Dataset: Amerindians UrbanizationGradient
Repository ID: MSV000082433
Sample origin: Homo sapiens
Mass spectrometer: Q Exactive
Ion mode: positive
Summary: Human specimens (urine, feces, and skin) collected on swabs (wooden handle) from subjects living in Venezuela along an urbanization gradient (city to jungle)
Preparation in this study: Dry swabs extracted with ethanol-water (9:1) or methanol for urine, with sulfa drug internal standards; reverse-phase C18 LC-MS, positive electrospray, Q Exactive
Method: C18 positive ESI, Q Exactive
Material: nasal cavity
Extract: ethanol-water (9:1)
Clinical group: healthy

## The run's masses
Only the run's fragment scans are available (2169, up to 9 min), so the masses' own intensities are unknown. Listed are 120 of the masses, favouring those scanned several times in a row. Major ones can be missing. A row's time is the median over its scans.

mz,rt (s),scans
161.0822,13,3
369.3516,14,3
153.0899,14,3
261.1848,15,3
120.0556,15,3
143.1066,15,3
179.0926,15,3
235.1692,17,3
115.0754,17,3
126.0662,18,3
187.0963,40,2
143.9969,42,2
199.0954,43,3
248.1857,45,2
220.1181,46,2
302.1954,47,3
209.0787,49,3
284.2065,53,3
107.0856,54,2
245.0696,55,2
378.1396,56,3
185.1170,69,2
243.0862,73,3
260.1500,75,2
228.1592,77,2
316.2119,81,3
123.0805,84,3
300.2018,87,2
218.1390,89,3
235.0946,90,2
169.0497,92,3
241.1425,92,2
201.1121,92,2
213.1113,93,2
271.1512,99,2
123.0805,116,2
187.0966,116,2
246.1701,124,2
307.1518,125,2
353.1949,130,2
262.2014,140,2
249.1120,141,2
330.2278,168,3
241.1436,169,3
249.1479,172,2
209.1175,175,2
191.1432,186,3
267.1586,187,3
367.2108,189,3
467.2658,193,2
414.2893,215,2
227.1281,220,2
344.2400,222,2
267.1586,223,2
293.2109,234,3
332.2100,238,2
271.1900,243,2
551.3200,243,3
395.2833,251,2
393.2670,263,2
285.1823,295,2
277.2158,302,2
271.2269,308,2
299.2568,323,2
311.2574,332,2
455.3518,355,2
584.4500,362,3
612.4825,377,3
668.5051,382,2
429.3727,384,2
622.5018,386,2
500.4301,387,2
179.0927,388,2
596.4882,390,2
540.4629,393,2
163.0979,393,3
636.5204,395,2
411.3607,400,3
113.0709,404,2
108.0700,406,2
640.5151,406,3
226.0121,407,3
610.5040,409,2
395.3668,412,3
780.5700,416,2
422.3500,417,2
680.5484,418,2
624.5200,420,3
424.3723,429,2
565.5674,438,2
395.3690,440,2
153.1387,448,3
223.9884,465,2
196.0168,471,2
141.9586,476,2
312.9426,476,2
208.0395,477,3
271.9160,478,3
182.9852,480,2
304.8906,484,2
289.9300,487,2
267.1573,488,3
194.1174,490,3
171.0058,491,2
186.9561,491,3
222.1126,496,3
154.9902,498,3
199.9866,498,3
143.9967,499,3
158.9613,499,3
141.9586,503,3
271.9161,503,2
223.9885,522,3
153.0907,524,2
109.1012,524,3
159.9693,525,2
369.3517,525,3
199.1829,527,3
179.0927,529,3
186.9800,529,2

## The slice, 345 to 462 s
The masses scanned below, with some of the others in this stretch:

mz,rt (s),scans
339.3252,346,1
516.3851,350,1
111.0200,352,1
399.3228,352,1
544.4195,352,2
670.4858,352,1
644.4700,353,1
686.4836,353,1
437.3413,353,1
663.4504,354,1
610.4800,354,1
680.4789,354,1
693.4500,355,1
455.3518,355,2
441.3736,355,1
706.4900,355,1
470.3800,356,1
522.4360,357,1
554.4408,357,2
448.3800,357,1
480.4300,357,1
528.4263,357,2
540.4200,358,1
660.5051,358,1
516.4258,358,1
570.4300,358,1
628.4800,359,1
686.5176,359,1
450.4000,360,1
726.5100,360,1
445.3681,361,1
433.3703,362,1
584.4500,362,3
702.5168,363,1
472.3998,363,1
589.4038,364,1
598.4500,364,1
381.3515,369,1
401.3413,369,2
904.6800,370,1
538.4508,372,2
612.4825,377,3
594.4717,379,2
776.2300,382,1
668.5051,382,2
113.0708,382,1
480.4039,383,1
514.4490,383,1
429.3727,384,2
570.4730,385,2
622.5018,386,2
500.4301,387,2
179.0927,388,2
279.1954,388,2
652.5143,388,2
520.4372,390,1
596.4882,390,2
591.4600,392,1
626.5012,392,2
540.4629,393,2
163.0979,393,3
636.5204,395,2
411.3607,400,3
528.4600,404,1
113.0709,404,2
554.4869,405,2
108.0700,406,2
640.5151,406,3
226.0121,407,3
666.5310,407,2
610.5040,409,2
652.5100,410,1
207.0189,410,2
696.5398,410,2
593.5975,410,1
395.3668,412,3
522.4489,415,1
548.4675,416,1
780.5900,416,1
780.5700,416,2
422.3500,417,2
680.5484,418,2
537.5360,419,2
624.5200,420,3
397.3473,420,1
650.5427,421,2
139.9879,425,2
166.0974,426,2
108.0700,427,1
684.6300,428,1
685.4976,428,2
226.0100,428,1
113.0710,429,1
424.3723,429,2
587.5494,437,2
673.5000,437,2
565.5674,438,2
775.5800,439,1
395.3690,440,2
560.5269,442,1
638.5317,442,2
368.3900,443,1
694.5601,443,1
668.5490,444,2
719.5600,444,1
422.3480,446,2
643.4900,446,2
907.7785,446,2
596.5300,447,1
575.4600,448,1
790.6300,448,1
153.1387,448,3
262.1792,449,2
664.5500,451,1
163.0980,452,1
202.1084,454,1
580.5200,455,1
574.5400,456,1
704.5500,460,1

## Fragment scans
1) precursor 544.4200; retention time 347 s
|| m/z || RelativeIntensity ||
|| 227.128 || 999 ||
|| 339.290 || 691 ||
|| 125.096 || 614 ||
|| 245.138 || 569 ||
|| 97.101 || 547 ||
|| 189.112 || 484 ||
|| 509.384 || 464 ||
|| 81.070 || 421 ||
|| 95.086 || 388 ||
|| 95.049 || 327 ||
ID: Tentative composition C30H58NO7+.
Peak assignments:
81.070 C6H9+
95.049 C6H7O+
95.086 C7H11+
97.101 C7H13+
189.112 C9H17O4+
227.128 C12H19O4+
245.138 C12H21O5+
339.290 C21H39O3+
509.384 C30H53O6+ (H2O + NH3 lost)

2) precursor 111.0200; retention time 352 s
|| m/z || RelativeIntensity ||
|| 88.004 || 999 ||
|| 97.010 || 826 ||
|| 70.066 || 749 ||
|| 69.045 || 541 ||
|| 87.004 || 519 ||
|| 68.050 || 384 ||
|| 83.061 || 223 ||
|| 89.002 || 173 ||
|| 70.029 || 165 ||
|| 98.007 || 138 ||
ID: Unknown.

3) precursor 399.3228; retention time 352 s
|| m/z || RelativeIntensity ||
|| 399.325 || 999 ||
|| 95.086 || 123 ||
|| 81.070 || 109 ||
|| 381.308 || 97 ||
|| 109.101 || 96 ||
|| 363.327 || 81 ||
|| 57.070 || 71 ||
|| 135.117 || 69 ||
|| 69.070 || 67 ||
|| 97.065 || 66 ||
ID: Tentative composition C27H43O2+. This scan alone may not settle the call. Estimated probability 0.89.
Peak assignments:
57.070 C4H9+
69.070 C5H9+
81.070 C6H9+
95.086 C7H11+
97.065 C6H9O+
109.101 C8H13+
135.117 C10H15+
399.325 C27H43O2+ (precursor)

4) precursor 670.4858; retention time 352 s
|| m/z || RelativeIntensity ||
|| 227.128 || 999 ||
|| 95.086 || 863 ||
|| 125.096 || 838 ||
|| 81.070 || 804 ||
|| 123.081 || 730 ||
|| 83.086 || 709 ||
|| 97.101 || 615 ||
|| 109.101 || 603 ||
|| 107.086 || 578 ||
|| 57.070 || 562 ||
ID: Small ions: 109.101 C8H13+, 107.086 C8H11+, 97.101 C7H13+, 95.086 C7H11+, 83.086 C6H11+, 81.070 C6H9+, 57.070 C4H9+. Tentative formulas, best first: C37H68NO9+, score 0.19.

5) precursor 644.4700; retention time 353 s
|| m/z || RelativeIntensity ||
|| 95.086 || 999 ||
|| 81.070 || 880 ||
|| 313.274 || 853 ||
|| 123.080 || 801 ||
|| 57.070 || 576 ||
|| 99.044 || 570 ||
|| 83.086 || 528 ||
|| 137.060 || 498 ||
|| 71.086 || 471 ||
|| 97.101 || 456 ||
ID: C35H66NO9+; most likely C35H62O9 as [M+NH4]+. No structure assigned. Estimated probability 0.77.
Peak assignments:
57.070 C4H9+
71.086 C5H11+
81.070 C6H9+
83.086 C6H11+
95.086 C7H11+
97.101 C7H13+
99.044 C5H7O2+
137.060 C8H9O2+
313.274 C19H37O3+

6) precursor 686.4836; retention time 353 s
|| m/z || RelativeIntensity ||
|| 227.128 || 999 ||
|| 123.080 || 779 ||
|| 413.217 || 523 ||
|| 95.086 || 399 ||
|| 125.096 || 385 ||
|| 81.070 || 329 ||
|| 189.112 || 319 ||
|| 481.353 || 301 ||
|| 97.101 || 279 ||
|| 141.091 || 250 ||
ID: Tentative composition C37H68NO10+.
Peak assignments:
81.070 C6H9+
95.086 C7H11+
97.101 C7H13+
141.091 C8H13O2+
189.112 C9H17O4+
227.128 C12H19O4+
413.217 C21H33O8+
481.353 C28H49O6+

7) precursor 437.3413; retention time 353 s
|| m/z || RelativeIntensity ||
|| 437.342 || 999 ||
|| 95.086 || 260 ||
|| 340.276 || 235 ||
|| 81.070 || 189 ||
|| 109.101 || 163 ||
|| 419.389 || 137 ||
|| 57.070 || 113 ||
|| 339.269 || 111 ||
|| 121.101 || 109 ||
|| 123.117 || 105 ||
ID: Tentative composition C30H45O2+. Estimated probability 0.77.
Peak assignments:
57.070 C4H9+
81.070 C6H9+
95.086 C7H11+
109.101 C8H13+
123.117 C9H15+
339.269 C24H35O+ (C6H10O lost)
340.276 C24H36O+•
437.342 C30H45O2+ (precursor)

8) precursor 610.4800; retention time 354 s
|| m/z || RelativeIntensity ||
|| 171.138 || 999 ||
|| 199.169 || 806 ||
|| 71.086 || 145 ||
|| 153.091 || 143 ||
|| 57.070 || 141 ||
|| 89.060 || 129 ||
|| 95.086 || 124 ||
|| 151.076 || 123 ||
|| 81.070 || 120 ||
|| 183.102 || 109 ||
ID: Small ions: 95.086 C7H11+, 89.060 C4H9O2+, 81.070 C6H9+, 71.086 C5H11+, 57.070 C4H9+. Tentative formulas, best first: C32H69NO7P+, score 0.20.

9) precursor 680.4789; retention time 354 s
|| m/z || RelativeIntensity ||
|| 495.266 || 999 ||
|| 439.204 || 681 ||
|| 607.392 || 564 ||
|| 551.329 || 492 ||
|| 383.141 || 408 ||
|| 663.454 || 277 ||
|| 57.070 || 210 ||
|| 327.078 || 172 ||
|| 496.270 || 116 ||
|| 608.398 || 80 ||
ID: [M+NH4]+ of C42H63O4P, probably Tris(2,4-di-tert-butylphenyl)phosphate, CC(C)(C)c1ccc(OP(=O)(Oc2ccc(C(C)(C)C)cc2C(C)(C)C)Oc2ccc(C(C)(C)C)cc2C(C)(C)C)c(C(C)(C)C)c1. Estimated probability 0.84. Likely class: Organic phosphoric acids and derivatives.
Ranked candidates for C42H63O4P [M+NH4]+:
Tris(2,4-di-tert-butylphenyl)phosphate, CC(C)(C)c1ccc(OP(=O)(Oc2ccc(C(C)(C)C)cc2C(C)(C)C)Oc2ccc(C(C)(C)C)cc2C(C)(C)C)c(C(C)(C)C)c1, p=84%
other, p=16%
Peak assignments:
57.070 C4H9+ (piece *C(C)(C)C)
327.078 C18H16O4P+
383.141 C22H24O4P+
439.204 C26H32O4P+
495.266 C30H40O4P+
551.329 C34H48O4P+
607.392 C38H56O4P+ (C4H11N lost)
663.454 C42H64O4P+ (NH3 lost)

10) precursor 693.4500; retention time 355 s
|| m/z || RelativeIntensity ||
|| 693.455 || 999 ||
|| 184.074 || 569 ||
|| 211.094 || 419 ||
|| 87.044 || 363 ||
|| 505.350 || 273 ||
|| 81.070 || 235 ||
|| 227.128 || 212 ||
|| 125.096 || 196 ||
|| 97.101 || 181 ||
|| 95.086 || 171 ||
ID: Small ions: 97.101 C7H13+, 95.086 C7H11+, 87.044 C4H7O2+, 81.070 C6H9+.

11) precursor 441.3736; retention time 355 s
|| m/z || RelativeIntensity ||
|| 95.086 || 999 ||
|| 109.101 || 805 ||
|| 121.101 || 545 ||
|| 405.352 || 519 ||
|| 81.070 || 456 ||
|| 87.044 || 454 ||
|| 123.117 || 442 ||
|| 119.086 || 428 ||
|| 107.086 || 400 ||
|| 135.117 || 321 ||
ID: C30H49O2+; most likely C30H48O2 as [M+H]+. No structure assigned. Estimated probability 0.78. Likely class: Prenol lipids. This scan alone may not settle the call.
Peak assignments:
81.070 C6H9+
87.044 C4H7O2+
95.086 C7H11+
107.086 C8H11+
109.101 C8H13+
119.086 C9H11+
123.117 C9H15+
135.117 C10H15+
405.352 C30H45+ (2 H2O lost)

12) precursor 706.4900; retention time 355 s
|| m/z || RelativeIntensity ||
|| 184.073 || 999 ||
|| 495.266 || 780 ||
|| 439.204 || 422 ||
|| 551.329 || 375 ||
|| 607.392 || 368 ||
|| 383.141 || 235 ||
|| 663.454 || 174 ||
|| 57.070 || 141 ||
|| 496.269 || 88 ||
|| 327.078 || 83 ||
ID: Small ions: 57.070 C4H9+.

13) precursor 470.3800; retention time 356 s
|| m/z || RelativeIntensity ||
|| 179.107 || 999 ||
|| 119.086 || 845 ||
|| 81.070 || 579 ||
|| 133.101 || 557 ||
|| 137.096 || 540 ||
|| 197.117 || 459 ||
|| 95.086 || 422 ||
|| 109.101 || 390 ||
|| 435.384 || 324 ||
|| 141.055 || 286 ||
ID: Small ions: 119.086 C9H11+, 109.101 C8H13+, 95.086 C7H11+, 81.070 C6H9+.

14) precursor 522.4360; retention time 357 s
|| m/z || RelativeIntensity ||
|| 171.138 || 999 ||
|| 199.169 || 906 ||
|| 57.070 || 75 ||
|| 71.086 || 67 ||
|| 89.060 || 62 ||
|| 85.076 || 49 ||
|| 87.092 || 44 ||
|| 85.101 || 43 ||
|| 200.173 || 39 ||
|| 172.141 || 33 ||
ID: Tentative composition C28H60NO7+. Estimated probability 0.52.
Ranked candidates for C28H56O7 [M+NH4]+:
CCCCCCCCCC(=O)OCCOCCOCCOCCOCCOCCCCCCCC, p=37%
CCCCCCCCCCOCCOCCOCCOCCOCCOC(=O)CCCCCCC, p=10%
other, p=53%
Peak assignments:
57.070 C4H9+
71.086 C5H11+
85.101 C6H13+
171.138 C10H19O2+
199.169 C12H23O2+

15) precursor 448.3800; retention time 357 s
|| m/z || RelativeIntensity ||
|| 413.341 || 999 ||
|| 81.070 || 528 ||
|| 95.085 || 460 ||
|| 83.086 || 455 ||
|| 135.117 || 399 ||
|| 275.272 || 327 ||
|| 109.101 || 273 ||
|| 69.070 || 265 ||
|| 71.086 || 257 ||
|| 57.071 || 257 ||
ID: Tentative composition C28H50NO3+. Estimated probability 0.77.
Peak assignments:
57.071 C4H9+
69.070 C5H9+
71.086 C5H11+
81.070 C6H9+
83.086 C6H11+
95.085 C7H11+
109.101 C8H13+
135.117 C10H15+
275.272 C20H35+
413.341 C28H45O2+ (H2O + NH3 lost)

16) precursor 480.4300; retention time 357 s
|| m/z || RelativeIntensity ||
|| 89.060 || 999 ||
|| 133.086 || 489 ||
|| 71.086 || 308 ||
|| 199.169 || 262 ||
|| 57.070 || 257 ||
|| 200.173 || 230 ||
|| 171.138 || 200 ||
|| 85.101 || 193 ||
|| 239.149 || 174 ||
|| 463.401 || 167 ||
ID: Tentatively 2-[2-[2-[2-(2-hexadecoxyethoxy)ethoxy]ethoxy]ethoxy]ethanol, CCCCCCCCCCCCCCCCOCCOCCOCCOCCOCCO or a related isomer (C26H54O6, [M+NH4]+). Estimated probability 0.51.
Ranked candidates for C26H54O6 [M+NH4]+:
2-[2-[2-[2-(2-hexadecoxyethoxy)ethoxy]ethoxy]ethoxy]ethanol, CCCCCCCCCCCCCCCCOCCOCCOCCOCCOCCO, p=35%
other, p=65%
Peak assignments:
57.070 C4H9+
71.086 C5H11+
85.101 C6H13+
171.138 C10H19O2+
199.169 C12H23O2+
239.149 C10H23O6+
463.401 C26H55O6+ (NH3 lost)

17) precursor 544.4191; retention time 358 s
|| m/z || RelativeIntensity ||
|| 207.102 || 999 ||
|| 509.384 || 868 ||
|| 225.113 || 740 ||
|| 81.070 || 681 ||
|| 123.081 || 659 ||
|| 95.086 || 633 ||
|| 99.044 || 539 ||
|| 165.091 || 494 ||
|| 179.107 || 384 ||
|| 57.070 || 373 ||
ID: C30H58NO7+; most likely C30H54O7 as [M+NH4]+. No structure assigned. Estimated probability 0.83.
Peak assignments:
57.070 C4H9+
81.070 C6H9+
95.086 C7H11+
99.044 C5H7O2+
165.091 C10H13O2+
179.107 C11H15O2+
207.102 C12H15O3+
225.113 C12H17O4+
509.384 C30H53O6+ (H2O + NH3 lost)

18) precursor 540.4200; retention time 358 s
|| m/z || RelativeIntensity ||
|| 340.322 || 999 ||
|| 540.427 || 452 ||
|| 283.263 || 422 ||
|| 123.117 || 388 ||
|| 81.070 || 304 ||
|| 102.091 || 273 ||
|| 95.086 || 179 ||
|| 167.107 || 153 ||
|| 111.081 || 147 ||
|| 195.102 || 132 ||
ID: Small ions: 123.117 C9H15+, 95.086 C7H11+, 81.070 C6H9+.

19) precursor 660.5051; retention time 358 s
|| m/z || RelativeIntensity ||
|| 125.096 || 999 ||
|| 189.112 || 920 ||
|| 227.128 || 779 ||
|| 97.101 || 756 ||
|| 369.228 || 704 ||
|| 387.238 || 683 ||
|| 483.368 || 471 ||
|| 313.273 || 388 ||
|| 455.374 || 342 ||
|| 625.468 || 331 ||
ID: Tentative composition C36H70NO9+.
Peak assignments:
97.101 C7H13+
189.112 C9H17O4+
227.128 C12H19O4+
313.273 C19H37O3+
387.238 C20H35O7+
455.374 C27H51O5+
483.368 C28H51O6+
625.468 C36H65O8+ (H2O + NH3 lost)

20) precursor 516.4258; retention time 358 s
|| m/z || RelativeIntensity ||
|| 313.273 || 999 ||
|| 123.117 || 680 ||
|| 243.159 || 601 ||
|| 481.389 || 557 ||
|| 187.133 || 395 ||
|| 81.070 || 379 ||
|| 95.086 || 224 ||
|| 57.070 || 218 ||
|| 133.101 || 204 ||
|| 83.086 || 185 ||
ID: Tentative composition C29H58NO6+.
Peak assignments:
57.070 C4H9+
81.070 C6H9+
83.086 C6H11+
95.086 C7H11+
123.117 C9H15+
187.133 C10H19O3+
243.159 C13H23O4+
313.273 C19H37O3+
481.389 C29H53O5+ (H2O + NH3 lost)

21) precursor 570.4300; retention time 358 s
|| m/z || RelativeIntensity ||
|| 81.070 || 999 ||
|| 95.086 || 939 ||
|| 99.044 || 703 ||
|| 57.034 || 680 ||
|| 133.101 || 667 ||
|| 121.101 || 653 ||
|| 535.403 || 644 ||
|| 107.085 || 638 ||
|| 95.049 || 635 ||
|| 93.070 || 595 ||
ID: Tentative composition C39H56NO2+. This scan alone may not settle the call. Estimated probability 0.69.
Peak assignments:
57.034 C3H5O+
81.070 C6H9+
93.070 C7H9+
95.049 C6H7O+
95.086 C7H11+
99.044 C5H7O2+
107.085 C8H11+

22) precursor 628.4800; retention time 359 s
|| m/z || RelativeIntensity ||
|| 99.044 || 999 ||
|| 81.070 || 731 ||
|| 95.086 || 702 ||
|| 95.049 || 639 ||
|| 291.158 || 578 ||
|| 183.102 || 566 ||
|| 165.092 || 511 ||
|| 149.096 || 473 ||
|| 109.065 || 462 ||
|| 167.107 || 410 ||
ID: Tentative composition C35H66NO8+. Estimated probability 0.64.
Peak assignments:
81.070 C6H9+
95.049 C6H7O+
95.086 C7H11+
99.044 C5H7O2+
109.065 C7H9O+
149.096 C10H13O+
165.092 C10H13O2+
167.107 C10H15O2+
183.102 C10H15O3+
291.158 C17H23O4+

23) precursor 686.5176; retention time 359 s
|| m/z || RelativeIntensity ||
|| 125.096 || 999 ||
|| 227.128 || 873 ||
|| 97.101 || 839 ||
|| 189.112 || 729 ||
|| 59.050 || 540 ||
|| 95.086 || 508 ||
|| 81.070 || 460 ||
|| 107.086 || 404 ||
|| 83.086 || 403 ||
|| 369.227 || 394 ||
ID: Tentative composition C38H72NO9+.
Peak assignments:
59.050 C3H7O+
81.070 C6H9+
83.086 C6H11+
95.086 C7H11+
97.101 C7H13+
107.086 C8H11+
189.112 C9H17O4+
227.128 C12H19O4+
369.227 C20H33O6+

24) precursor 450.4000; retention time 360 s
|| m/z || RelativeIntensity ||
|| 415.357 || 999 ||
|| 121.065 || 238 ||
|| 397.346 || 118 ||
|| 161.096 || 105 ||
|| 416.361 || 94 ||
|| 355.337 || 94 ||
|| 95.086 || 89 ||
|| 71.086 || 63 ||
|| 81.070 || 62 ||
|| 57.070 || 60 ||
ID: Small ions: 95.086 C7H11+, 81.070 C6H9+, 71.086 C5H11+, 57.070 C4H9+.

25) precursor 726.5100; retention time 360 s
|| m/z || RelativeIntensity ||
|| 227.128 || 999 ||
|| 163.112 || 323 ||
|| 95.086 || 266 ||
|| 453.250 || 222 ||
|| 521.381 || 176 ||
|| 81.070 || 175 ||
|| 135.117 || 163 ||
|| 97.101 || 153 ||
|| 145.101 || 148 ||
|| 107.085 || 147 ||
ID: C40H72NO10+; most likely C40H68O10 as [M+NH4]+. No structure assigned. Estimated probability 0.79.
Peak assignments:
81.070 C6H9+
95.086 C7H11+
97.101 C7H13+
107.085 C8H11+
135.117 C10H15+
145.101 C11H13+
163.112 C11H15O+
227.128 C12H19O4+
453.250 C24H37O8+
521.381 C31H53O6+

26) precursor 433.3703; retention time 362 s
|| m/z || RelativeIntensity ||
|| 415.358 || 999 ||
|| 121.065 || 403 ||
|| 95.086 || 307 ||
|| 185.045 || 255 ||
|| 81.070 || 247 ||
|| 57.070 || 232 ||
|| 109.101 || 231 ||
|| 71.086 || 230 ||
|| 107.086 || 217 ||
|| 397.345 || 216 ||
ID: Tentative composition C28H49O3+. Another ion of the same compound would help confirm this. Estimated probability 0.74.
Peak assignments:
57.070 C4H9+
71.086 C5H11+
81.070 C6H9+
95.086 C7H11+
107.086 C8H11+
109.101 C8H13+
121.065 C8H9O+
397.345 C28H45O+ (2 H2O lost)
415.358 C28H47O2+ (H2O lost)

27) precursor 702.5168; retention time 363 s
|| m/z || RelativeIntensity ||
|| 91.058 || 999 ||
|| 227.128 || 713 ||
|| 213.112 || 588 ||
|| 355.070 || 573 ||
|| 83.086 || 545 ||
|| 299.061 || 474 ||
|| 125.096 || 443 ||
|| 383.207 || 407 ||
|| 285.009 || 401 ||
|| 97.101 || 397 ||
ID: Tentative composition C38H72NO10+. This scan alone may not settle the call. Estimated probability 0.82.
Peak assignments:
83.086 C6H11+
97.101 C7H13+
213.112 C11H17O4+
227.128 C12H19O4+
383.207 C20H31O7+

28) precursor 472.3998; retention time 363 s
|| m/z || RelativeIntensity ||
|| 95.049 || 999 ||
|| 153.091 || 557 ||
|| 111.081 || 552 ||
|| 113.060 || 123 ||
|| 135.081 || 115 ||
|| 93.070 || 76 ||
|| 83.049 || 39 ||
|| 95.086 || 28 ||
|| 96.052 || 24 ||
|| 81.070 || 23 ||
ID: Tentative composition C27H54NO5+. This scan alone may not settle the call. Estimated probability 0.73.
Peak assignments:
93.070 C7H9+
95.049 C6H7O+
111.081 C7H11O+
113.060 C6H9O2+
135.081 C9H11O+
153.091 C9H13O2+

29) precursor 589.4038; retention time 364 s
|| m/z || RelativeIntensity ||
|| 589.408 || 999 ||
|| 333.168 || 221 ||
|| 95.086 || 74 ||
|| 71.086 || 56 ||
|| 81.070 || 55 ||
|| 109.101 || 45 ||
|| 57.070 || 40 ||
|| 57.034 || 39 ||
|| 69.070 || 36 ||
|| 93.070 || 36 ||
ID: Tentative composition C33H58NaO7+. This scan alone may not settle the call. Estimated probability 0.70.
Peak assignments:
57.034 C3H5O+
57.070 C4H9+
69.070 C5H9+
71.086 C5H11+
81.070 C6H9+
93.070 C7H9+
95.086 C7H11+
109.101 C8H13+
333.168 C17H26NaO5+
589.408 C33H58NaO7+ (precursor)

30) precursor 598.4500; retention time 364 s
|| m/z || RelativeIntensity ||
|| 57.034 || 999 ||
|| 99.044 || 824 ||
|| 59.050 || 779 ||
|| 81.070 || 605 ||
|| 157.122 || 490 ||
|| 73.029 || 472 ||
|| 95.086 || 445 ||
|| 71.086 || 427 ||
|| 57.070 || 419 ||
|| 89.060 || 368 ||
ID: Tentative composition C30H64NO10+. Estimated probability 0.59.
Peak assignments:
57.034 C3H5O+
57.070 C4H9+
59.050 C3H7O+
71.086 C5H11+
73.029 C3H5O2+
81.070 C6H9+
89.060 C4H9O2+
95.086 C7H11+
99.044 C5H7O2+
157.122 C9H17O2+

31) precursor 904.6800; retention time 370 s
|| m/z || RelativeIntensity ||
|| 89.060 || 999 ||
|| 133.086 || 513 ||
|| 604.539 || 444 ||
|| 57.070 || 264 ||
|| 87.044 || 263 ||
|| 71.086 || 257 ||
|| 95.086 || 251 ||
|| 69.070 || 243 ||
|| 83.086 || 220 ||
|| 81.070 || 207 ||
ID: Small ions: 95.086 C7H11+, 89.060 C4H9O2+, 87.044 C4H7O2+, 83.086 C6H11+, 81.070 C6H9+, 71.086 C5H11+, 69.070 C5H9+, 57.070 C4H9+. Commonly read as 89.060 (polyethylene glycol unit), though other structures fit.

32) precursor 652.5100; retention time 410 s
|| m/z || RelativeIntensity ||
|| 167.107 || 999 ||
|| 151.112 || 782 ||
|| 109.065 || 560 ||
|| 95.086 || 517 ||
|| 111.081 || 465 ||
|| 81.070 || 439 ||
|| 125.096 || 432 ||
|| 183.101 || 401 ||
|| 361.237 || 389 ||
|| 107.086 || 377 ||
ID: Small ions: 107.086 C8H11+, 95.086 C7H11+, 81.070 C6H9+. Tentative formulas, best first: C38H70NO7+, score 0.11.

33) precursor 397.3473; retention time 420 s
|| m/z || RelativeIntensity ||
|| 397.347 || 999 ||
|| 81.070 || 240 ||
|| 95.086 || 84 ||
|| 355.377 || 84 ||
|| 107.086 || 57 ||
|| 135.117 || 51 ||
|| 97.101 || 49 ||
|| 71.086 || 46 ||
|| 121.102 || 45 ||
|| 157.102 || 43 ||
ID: C28H45O+; most likely C28H44O as [M+H]+. No structure assigned. Estimated probability 0.76. Likely class: Steroids and steroid derivatives.
Ranked candidates for C28H44O [M+H]+:
campesta-3,5-dien-7-one, CC(C)C(C)CCC(C)C1CCC2C3C(=O)C=C4C=CCCC4(C)C3CCC12C, p=10%
other, p=90%
Peak assignments:
71.086 C5H11+
81.070 C6H9+
95.086 C7H11+
97.101 C7H13+
107.086 C8H11+
135.117 C10H15+
157.102 C12H13+
397.347 C28H45O+ (precursor)

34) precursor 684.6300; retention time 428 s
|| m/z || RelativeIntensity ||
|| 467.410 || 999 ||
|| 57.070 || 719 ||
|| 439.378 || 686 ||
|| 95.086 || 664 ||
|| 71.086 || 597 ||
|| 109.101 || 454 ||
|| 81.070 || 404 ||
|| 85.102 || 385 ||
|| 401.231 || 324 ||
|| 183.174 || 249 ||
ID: Tentative formulas, best first: C45H82NO3+, score 0.71. If C45H82NO3+: fragment formulas: 183.174 C12H23O+, 109.101 C8H13+, 95.086 C7H11+, 85.102 C6H13+, 81.070 C6H9+, 71.086 C5H11+, 57.070 C4H9+.

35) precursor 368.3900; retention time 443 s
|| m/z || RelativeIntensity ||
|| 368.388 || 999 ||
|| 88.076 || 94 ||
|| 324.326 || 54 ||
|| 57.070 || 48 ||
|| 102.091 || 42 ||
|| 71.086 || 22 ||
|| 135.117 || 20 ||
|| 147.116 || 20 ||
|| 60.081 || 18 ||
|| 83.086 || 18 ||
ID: Tentatively tetracosanamide, CCCCCCCCCCCCCCCCCCCCCCCC(N)=O or a related isomer (C24H49NO, [M+H]+). Estimated probability 0.52. Likely class: Fatty Acyls.
Ranked candidates for C24H49NO [M+H]+:
tetracosanamide, CCCCCCCCCCCCCCCCCCCCCCCC(N)=O, p=38%
other, p=62%
Peak assignments:
57.070 C4H9+
60.081 C3H10N+
71.086 C5H11+
83.086 C6H11+
88.076 C4H10NO+
102.091 C5H12NO+
135.117 C10H15+
324.326 C21H42NO+ (C3H8 lost)
368.388 C24H50NO+ (precursor)

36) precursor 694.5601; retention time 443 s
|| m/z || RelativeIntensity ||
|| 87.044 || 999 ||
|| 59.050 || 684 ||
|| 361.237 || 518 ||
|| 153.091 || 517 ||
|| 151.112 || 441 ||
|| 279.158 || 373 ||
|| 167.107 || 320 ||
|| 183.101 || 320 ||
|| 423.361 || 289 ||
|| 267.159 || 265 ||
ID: Tentative formulas, best first: C41H76NO7+, score 0.60. Top candidate: [M+H]+ of C41H75NO7. If C41H76NO7+: assigned product ions: 361.237 C22H33O4+, 279.158 C16H23O4+, 267.159 C15H23O4+, 183.101 C10H15O3+, 167.107 C10H15O2+, 153.091 C9H13O2+, 151.112 C10H15O+, 87.044 C4H7O2+, 59.050 C3H7O+.

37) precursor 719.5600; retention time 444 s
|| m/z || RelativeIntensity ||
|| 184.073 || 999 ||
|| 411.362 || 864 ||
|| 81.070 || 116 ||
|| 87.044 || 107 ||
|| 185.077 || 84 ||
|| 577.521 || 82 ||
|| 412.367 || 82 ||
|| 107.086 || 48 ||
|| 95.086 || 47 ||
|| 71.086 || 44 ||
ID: Small ions: 87.044 C4H7O2+, 81.070 C6H9+.

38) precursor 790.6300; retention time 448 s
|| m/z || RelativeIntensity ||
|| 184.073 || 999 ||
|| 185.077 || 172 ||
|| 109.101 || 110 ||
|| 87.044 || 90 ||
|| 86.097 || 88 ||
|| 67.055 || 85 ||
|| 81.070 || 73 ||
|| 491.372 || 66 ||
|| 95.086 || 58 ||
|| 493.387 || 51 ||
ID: Level 3: PC 36:0 | C44H88NO8P | [M+H]+.
Peak assignments:
67.055 C5H7+
81.070 C6H9+
86.097 C5H12N+
87.044 C4H7O2+
95.086 C7H11+
109.101 C8H13+
184.073 C5H15NO4P+

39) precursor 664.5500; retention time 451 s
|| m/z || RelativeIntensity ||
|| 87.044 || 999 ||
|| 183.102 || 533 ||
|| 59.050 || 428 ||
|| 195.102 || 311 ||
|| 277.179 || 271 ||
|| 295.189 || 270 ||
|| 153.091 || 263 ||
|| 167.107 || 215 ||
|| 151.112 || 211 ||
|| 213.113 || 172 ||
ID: Tentative formulas, best first: C40H74NO6+, score 0.63. Top candidate: [M+NH4]+ of C40H70O6. If C40H74NO6+: fragment formulas: 295.189 C17H27O4+, 277.179 C17H25O3+, 213.113 C11H17O4+, 195.102 C11H15O3+, 183.102 C10H15O3+, 167.107 C10H15O2+, 153.091 C9H13O2+, 151.112 C10H15O+, 87.044 C4H7O2+, 59.050 C3H7O+.

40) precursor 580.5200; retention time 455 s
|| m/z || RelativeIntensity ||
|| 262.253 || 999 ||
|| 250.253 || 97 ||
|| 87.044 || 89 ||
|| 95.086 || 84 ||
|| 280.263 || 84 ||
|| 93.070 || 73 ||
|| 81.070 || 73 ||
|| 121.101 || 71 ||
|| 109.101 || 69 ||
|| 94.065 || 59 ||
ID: Small ions: 109.101 C8H13+, 95.086 C7H11+, 94.065 C6H8N+, 93.070 C7H9+, 87.044 C4H7O2+, 81.070 C6H9+. Tentative formulas, best first: C36H71NO2P+, score 0.19.

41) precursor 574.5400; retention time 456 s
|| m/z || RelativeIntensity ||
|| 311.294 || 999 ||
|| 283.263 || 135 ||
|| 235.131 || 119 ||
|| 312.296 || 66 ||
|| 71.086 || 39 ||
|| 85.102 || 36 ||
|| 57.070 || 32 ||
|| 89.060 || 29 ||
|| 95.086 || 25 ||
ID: Tentative formulas, best first: C34H72NO5+, score 0.55. Top candidate: [M+NH4]+ of C34H68O5. If C34H72NO5+: fragments: 311.294 C20H39O2+, 283.263 C18H35O2+.

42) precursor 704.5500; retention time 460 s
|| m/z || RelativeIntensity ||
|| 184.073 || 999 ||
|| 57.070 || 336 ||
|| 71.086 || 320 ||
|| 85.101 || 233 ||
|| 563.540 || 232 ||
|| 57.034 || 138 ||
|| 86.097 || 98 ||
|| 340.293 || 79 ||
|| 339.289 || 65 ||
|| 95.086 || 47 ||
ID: Tentative composition C39H77NO7P+. What was isolated is the M+2 isotope of that ion. Estimated probability 0.84.

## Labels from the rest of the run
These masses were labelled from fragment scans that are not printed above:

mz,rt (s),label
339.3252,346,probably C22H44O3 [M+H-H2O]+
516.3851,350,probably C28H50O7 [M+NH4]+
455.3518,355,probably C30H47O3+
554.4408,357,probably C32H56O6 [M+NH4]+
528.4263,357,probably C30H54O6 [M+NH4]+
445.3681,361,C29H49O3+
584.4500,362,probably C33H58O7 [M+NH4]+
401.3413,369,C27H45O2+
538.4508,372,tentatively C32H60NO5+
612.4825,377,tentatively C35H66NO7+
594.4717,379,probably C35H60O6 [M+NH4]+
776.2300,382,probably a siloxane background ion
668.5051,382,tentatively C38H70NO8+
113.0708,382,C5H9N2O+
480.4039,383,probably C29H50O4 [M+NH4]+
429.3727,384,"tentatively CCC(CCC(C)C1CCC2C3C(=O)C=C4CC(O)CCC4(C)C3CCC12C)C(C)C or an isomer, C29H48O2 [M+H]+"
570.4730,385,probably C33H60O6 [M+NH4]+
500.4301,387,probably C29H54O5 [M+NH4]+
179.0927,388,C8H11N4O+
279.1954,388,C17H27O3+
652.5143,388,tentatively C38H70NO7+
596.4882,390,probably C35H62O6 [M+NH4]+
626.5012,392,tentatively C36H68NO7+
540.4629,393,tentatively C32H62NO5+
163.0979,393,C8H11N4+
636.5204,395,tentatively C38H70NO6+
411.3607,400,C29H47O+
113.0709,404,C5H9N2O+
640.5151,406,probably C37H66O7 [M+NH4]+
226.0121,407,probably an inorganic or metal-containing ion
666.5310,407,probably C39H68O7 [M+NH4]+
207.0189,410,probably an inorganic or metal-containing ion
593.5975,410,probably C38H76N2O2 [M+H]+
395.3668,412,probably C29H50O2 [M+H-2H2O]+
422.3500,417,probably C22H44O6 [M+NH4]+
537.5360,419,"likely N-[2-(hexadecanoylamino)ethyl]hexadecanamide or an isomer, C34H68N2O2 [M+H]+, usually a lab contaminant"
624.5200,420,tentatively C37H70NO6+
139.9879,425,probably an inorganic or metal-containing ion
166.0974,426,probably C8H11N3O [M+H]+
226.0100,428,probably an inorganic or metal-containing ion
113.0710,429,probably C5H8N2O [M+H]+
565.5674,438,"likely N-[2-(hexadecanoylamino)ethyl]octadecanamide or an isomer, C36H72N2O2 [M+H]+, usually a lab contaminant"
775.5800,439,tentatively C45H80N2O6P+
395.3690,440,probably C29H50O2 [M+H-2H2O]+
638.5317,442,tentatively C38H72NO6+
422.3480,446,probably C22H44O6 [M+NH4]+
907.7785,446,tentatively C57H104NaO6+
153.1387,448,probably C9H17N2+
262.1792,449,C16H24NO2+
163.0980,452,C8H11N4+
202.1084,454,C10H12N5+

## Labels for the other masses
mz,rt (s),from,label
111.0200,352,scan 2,unassigned
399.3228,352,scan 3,tentatively C27H43O2+
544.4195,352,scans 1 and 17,probably C30H54O7 [M+NH4]+
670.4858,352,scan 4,unassigned
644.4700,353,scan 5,probably C35H62O9 [M+NH4]+
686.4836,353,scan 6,tentatively C37H68NO10+
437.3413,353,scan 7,tentatively C30H45O2+
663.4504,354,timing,"probably [M+H]+ of the molecule that gives 680.4789 (likely Tris(2,4-di-tert-butylphenyl)phosphate), usually a lab contaminant"
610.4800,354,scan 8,unassigned
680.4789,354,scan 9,"likely Tris(2,4-di-tert-butylphenyl)phosphate, C42H63O4P [M+NH4]+, usually a lab contaminant"
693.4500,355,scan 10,unassigned
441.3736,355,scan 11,probably C30H48O2 [M+H]+
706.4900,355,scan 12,unassigned
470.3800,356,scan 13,unassigned
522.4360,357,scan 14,tentatively C28H60NO7+
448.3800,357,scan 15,tentatively C28H50NO3+
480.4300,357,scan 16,"tentatively 2-[2-[2-[2-(2-hexadecoxyethoxy)ethoxy]ethoxy]ethoxy]ethanol or an isomer, C26H54O6 [M+NH4]+, usually a lab contaminant"
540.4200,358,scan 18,unassigned
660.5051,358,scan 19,tentatively C36H70NO9+
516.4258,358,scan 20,tentatively C29H58NO6+
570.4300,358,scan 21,tentatively C39H56NO2+
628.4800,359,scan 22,tentatively C35H66NO8+
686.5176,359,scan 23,tentatively C38H72NO9+
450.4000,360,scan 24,unassigned
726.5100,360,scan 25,probably C40H68O10 [M+NH4]+
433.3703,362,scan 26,tentatively C28H49O3+
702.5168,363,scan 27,tentatively C38H72NO10+
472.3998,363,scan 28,tentatively C27H54NO5+
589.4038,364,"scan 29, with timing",probably [M+Na]+ of the molecule that gives 584.4500 (C33H58O7)
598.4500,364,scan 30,tentatively C30H64NO10+
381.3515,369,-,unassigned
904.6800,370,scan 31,unassigned
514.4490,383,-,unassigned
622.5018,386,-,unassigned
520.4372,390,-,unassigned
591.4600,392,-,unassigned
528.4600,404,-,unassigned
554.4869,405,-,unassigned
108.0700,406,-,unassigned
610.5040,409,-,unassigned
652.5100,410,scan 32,unassigned
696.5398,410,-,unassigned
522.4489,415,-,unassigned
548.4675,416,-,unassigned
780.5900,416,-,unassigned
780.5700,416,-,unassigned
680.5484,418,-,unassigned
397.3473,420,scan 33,probably C28H44O [M+H]+
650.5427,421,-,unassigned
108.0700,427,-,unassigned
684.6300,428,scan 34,unassigned
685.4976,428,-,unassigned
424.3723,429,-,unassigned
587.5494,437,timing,"probably [M+Na]+ of the molecule that gives 565.5674 (likely N-[2-(hexadecanoylamino)ethyl]octadecanamide or an isomer), usually a lab contaminant"
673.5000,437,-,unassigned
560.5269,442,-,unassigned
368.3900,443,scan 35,"tentatively tetracosanamide or an isomer, C24H49NO [M+H]+, usually a lab contaminant"
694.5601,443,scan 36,unassigned
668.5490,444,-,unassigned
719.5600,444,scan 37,unassigned
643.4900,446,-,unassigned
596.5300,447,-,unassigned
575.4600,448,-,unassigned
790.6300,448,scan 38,"PC 36:0, C44H88NO8P [M+H]+"
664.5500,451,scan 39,unassigned
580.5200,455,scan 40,unassigned
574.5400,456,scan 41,unassigned
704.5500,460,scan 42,perhaps an isotope peak of C39H77NO7P+

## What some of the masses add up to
- At 354 s, 2 masses probably come from one molecule, likely Tris(2,4-di-tert-butylphenyl)phosphate (C42H63O4P), usually a lab contaminant: 680.4789 [M+NH4]+ and 663.4504 [M+H]+.
- At 362 s, 2 masses probably come from one molecule, C33H58O7: 584.4500 [M+NH4]+ and 589.4038 [M+Na]+.
- At 438 s, 2 masses probably come from one molecule, likely N-[2-(hexadecanoylamino)ethyl]octadecanamide or an isomer (C36H72N2O2), usually a lab contaminant: 565.5674 [M+H]+ and 587.5494 [M+Na]+.